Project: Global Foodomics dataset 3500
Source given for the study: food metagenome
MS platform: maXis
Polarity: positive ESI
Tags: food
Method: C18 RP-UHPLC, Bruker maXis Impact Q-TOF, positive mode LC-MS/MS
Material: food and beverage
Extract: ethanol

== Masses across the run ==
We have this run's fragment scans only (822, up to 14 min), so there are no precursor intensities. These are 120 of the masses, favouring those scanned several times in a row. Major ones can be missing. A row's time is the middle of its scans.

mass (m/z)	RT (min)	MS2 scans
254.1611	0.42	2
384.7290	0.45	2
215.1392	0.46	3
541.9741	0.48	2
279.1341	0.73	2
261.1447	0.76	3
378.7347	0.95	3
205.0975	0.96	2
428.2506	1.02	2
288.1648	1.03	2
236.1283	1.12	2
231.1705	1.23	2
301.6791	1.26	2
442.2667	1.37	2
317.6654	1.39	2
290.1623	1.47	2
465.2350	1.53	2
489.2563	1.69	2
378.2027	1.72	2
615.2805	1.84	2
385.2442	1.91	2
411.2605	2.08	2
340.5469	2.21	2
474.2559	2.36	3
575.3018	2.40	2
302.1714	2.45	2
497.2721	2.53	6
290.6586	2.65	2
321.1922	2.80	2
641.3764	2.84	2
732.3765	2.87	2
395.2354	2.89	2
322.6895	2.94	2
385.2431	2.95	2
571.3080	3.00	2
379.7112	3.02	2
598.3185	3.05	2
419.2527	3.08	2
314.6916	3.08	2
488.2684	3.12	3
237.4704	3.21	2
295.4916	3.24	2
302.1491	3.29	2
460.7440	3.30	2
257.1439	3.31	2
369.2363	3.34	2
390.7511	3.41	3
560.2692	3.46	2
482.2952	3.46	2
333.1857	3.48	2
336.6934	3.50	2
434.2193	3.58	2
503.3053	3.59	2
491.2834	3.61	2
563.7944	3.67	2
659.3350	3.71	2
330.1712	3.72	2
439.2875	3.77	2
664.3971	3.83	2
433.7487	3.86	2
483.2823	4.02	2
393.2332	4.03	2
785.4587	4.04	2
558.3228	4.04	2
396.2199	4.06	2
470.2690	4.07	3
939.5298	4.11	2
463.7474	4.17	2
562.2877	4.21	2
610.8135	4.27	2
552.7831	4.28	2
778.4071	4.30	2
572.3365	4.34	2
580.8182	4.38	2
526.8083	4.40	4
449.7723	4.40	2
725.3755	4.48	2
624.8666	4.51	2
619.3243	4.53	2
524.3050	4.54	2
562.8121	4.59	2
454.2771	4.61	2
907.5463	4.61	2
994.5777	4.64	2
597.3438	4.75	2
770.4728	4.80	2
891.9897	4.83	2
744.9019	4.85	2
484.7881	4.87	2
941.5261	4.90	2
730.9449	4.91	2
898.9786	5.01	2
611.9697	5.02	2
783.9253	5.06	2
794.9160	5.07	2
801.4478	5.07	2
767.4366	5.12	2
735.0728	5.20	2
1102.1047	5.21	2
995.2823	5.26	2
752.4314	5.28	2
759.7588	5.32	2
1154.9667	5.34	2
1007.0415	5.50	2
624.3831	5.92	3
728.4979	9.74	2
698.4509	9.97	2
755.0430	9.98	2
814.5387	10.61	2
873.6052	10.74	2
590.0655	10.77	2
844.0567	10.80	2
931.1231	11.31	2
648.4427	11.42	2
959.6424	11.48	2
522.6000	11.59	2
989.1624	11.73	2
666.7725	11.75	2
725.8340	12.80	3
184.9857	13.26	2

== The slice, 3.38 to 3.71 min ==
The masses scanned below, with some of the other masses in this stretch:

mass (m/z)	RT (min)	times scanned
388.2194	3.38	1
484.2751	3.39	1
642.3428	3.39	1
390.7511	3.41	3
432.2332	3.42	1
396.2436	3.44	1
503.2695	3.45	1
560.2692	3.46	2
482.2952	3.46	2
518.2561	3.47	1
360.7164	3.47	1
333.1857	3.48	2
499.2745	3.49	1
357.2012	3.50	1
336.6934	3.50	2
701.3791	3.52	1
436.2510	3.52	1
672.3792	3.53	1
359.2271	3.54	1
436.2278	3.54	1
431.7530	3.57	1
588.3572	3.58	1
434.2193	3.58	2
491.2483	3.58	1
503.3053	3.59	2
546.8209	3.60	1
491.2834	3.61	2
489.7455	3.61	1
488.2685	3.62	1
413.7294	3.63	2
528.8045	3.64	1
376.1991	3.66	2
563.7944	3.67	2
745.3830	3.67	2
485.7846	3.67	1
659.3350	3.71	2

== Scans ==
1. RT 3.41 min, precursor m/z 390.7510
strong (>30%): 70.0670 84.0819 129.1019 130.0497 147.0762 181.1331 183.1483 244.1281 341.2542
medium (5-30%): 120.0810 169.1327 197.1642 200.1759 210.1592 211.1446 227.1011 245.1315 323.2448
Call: Low-mass fragments fit 147.0762 C5H11N2O3+, 130.0497 C5H8NO3+, 120.0810 C8H10N+, 84.0819 C5H10N+. Commonly read as 84.0819 (lysine or pipecolate immonium), though other structures fit.

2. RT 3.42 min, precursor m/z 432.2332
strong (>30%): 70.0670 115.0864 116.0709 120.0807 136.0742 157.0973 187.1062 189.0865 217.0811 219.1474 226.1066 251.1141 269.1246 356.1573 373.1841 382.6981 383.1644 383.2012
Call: Low-mass fragments fit 120.0807 C8H10N+, 116.0709 C5H10NO2+, 115.0864 C5H11N2O+. Commonly read as 120.0807 (phenylalanine immonium), though other structures fit.

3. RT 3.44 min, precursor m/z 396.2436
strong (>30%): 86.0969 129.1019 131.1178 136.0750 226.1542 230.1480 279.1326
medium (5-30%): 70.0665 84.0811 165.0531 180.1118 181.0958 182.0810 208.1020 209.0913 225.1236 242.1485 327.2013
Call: Low-mass fragments fit 86.0969 C5H12N+, 84.0811 C5H10N+. Commonly read as 86.0969 (leucine or isoleucine immonium), 84.0811 (lysine or pipecolate immonium), though other structures fit.

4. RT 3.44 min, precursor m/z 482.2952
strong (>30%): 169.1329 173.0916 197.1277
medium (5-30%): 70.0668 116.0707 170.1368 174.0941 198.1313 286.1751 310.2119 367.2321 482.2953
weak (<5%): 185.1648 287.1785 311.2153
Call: Ion C23H40N5O6+, likely [M+H]+ of C23H39N5O6; structure open.
Ranked candidates for C23H39N5O6 [M+H]+:
CC(C)CC(NC(=O)C(NC(=O)C1CCCN1)C(C)C)C(=O)NCC(=O)N1CCCC1C(=O)O (in silico) 15%
none of these 85%
Peak assignments:
116.0707 = C5H10NO2+
185.1648 = C10H21N2O+
197.1277 = C8H15N5O+•
482.2953 = C23H40N5O6+ precursor

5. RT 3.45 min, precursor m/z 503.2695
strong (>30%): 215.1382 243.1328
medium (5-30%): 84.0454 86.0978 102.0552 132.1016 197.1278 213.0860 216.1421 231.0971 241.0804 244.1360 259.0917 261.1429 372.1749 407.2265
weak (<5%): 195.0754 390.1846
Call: Low-mass fragments fit 102.0552 C4H8NO2+, 84.0454 C4H6NO+.

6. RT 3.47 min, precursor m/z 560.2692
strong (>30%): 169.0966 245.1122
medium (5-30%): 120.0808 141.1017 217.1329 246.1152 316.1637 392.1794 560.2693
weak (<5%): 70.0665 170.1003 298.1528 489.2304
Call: [M+H]+ of C27H37N5O8; probably CC(N)C(=O)N1CCCC1C(=O)NC(Cc1ccccc1)C(=O)N1CCCC1C(=O)NC(CCC(=O)O)C(=O)O or a near isomer.
Peak assignments:
120.0808 = C8H10N+
169.0966 = C6H11N5O+•
245.1122 = C8H15N5O4+•
316.1637 = C12H22N5O5+
392.1794 = C14H26N5O8+ (loss of C13H12)
560.2693 = C27H38N5O8+ precursor

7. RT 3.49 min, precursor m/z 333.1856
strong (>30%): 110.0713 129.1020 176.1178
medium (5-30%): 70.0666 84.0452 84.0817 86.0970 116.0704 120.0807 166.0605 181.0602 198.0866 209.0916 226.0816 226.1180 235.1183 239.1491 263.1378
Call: Low-mass fragments fit 120.0807 C8H10N+, 116.0704 C5H10NO2+, 110.0713 C5H8N3+, 86.0970 C5H12N+, 84.0817 C5H10N+, 84.0452 C4H6NO+. Commonly read as 120.0807 (phenylalanine immonium), 110.0713 (histidine immonium), 86.0970 (leucine or isoleucine immonium), though other structures fit.

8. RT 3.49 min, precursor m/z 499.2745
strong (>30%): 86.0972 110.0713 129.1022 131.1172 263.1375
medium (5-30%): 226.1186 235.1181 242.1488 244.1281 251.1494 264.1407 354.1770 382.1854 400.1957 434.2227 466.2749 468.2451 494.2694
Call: Low-mass fragments fit 110.0713 C5H8N3+, 86.0972 C5H12N+. Commonly read as 110.0713 (histidine immonium), 86.0972 (leucine or isoleucine immonium), though other structures fit.

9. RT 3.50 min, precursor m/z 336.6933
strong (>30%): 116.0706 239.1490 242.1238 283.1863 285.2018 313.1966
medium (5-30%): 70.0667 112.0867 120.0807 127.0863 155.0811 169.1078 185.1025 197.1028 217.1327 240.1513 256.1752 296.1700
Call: Low-mass fragments fit 120.0807 C8H10N+, 116.0706 C5H10NO2+, 112.0867 C5H10N3+.

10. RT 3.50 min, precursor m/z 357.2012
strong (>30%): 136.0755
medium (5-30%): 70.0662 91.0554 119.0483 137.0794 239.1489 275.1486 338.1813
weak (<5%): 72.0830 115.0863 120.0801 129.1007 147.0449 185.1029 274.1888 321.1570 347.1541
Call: Tentative formulas, best first: C17H29N2O6+, score 0.09. Low-mass fragments fit 91.0554 C7H7+, 70.0662 C4H8N+.

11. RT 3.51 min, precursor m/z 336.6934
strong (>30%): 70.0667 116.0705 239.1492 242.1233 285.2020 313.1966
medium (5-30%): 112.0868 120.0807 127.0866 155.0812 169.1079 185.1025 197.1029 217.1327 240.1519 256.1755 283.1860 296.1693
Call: Low-mass fragments fit 120.0807 C8H10N+, 116.0705 C5H10NO2+, 112.0868 C5H10N3+.

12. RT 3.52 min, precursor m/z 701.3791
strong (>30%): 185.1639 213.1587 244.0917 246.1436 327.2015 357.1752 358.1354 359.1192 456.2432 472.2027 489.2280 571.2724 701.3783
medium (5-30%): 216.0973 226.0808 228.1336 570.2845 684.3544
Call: Neutral losses: NH3 to 684.3544.

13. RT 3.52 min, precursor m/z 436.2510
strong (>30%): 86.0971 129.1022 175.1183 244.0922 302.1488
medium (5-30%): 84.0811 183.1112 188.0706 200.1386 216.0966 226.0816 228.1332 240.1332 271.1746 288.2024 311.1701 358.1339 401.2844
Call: Low-mass fragments fit 86.0971 C5H12N+, 84.0811 C5H10N+. Commonly read as 86.0971 (leucine or isoleucine immonium), 84.0811 (lysine or pipecolate immonium), though other structures fit.

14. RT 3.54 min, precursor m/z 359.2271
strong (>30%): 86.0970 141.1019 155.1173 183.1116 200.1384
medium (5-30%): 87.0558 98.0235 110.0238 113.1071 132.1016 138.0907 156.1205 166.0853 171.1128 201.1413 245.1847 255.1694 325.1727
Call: Ion formula probably C16H31N4O5+. A better scan would help confirm this.

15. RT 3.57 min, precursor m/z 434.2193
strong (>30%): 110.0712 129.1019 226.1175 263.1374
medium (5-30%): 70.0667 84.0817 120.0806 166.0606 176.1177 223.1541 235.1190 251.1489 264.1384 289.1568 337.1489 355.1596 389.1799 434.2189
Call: Low-mass fragments fit 120.0806 C8H10N+, 110.0712 C5H8N3+, 84.0817 C5H10N+. Commonly read as 120.0806 (phenylalanine immonium), 110.0712 (histidine immonium), 84.0817 (lysine or pipecolate immonium), though other structures fit.

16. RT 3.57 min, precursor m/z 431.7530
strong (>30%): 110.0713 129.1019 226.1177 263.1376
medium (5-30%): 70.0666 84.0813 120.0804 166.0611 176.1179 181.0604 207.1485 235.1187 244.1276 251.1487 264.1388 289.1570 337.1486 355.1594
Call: Low-mass fragments fit 110.0713 C5H8N3+, 84.0813 C5H10N+. Commonly read as 110.0713 (histidine immonium), 84.0813 (lysine or pipecolate immonium), though other structures fit.

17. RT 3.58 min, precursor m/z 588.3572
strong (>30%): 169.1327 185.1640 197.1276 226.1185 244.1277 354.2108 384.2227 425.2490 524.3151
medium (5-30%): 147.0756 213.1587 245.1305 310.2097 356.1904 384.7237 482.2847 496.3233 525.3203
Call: Unknown.

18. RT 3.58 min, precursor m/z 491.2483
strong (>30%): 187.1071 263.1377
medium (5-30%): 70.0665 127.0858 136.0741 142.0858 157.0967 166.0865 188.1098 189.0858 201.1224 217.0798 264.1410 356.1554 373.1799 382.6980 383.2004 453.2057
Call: Ion formula probably C24H35N4O7+. A better scan would help confirm this.

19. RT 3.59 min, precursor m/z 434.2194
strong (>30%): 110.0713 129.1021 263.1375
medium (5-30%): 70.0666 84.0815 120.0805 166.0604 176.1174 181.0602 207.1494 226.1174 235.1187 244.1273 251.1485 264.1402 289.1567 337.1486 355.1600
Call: Low-mass fragments fit 120.0805 C8H10N+, 110.0713 C5H8N3+, 84.0815 C5H10N+. Commonly read as 120.0805 (phenylalanine immonium), 110.0713 (histidine immonium), 84.0815 (lysine or pipecolate immonium), though other structures fit.

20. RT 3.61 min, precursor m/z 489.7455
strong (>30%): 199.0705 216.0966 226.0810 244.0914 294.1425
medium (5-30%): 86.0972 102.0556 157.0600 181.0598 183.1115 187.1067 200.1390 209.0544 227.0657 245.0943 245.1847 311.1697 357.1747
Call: Low-mass fragments fit 102.0556 C4H8NO2+, 86.0972 C5H12N+. Commonly read as 86.0972 (leucine or isoleucine immonium), though other structures fit.

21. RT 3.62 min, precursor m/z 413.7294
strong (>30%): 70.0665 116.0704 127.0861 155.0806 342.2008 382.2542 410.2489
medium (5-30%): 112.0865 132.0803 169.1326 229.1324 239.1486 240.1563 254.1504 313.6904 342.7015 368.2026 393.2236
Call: Low-mass fragments fit 116.0704 C5H10NO2+.

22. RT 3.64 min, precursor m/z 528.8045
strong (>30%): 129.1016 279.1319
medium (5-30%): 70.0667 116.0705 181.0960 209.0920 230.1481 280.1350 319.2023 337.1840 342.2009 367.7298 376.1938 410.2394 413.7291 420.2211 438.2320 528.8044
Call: Low-mass fragments fit 116.0705 C5H10NO2+.

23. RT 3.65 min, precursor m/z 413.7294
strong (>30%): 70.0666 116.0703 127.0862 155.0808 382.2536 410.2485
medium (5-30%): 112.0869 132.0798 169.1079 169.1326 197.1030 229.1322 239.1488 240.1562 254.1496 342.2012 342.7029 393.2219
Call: Low-mass fragments fit 116.0703 C5H10NO2+, 112.0869 C5H10N3+.

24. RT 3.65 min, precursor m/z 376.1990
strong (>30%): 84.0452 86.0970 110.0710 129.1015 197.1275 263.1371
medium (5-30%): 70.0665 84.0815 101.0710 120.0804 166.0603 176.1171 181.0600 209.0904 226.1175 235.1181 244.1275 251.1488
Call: Low-mass fragments fit 110.0710 C5H8N3+, 101.0710 C4H9N2O+, 86.0970 C5H12N+, 84.0815 C5H10N+, 84.0452 C4H6NO+. Commonly read as 110.0710 (histidine immonium), 86.0970 (leucine or isoleucine immonium), 84.0815 (lysine or pipecolate immonium), though other structures fit.

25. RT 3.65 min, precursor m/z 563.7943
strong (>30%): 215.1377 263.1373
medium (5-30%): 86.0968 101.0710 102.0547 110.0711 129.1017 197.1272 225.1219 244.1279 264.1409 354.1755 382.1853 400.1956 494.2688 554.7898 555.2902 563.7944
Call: Low-mass fragments fit 110.0711 C5H8N3+, 102.0547 C4H8NO2+, 101.0710 C4H9N2O+, 86.0968 C5H12N+. Commonly read as 110.0711 (histidine immonium), though other structures fit.

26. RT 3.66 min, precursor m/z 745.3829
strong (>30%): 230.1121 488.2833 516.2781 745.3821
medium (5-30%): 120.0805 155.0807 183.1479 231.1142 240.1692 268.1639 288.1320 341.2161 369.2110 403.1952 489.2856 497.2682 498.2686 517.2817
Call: Ion C39H50FN8O6+; neutral C39H49FN8O6, RDBE 19; structure open.
Peak assignments:
120.0805 = C8H10N+
155.0807 = C5H9N5O+•
240.1692 = C10H20N6O+•
369.2110 = C21H26FN4O+
745.3821 = C39H50FN8O6+ precursor

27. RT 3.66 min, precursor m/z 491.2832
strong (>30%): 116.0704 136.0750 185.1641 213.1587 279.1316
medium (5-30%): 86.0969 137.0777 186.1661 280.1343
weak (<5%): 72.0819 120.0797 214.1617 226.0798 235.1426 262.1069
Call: Low-mass fragments fit 116.0704 C5H10NO2+, 86.0969 C5H12N+.

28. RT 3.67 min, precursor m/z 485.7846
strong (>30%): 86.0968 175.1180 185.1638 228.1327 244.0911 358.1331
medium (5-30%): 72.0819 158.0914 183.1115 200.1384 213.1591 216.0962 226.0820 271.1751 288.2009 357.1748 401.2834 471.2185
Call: Low-mass fragments fit 86.0968 C5H12N+. Commonly read as 86.0968 (leucine or isoleucine immonium), though other structures fit.

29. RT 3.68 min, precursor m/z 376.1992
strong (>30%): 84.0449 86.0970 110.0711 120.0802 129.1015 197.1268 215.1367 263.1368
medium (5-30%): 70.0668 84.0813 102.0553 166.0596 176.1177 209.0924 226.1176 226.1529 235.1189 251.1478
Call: Low-mass fragments fit 110.0711 C5H8N3+, 102.0553 C4H8NO2+, 86.0970 C5H12N+, 84.0813 C5H10N+, 84.0449 C4H6NO+. Commonly read as 110.0711 (histidine immonium), 86.0970 (leucine or isoleucine immonium), 84.0813 (lysine or pipecolate immonium), though other structures fit.

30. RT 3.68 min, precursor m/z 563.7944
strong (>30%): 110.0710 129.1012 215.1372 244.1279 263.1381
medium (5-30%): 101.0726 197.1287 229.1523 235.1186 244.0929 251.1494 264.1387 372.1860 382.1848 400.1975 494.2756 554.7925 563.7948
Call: Low-mass fragments fit 110.0710 C5H8N3+. Commonly read as 110.0710 (histidine immonium), though other structures fit.

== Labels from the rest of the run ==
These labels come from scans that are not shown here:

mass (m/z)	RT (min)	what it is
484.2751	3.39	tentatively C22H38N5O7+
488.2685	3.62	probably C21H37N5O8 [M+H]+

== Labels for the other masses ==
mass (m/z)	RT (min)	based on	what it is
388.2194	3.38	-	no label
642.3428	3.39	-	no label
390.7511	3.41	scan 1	no label
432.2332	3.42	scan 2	no label
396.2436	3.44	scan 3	no label
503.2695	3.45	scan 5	no label
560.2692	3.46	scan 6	likely CC(N)C(=O)N1CCCC1C(=O)NC(Cc1ccccc1)C(=O)N1CCCC1C(=O)NC(CCC(=O)O)C(=O)O or an isomer, C27H37N5O8 [M+H]+
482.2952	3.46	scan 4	probably C23H39N5O6 [M+H]+
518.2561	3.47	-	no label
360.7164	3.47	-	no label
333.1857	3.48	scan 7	no label
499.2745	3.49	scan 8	no label
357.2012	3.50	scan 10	no label
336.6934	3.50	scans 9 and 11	no label
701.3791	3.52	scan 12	no label
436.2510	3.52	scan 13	no label
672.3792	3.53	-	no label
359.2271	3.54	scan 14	tentatively C16H31N4O5+
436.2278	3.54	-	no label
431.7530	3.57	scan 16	no label
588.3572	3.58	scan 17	no label
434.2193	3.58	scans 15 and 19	no label
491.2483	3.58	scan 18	tentatively C24H35N4O7+
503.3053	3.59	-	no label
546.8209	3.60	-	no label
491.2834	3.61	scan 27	no label
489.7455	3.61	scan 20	no label
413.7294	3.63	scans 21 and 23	no label
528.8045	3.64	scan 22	no label
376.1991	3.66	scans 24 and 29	no label
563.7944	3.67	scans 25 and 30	no label
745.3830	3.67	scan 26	C39H50FN8O6+
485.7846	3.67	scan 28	no label
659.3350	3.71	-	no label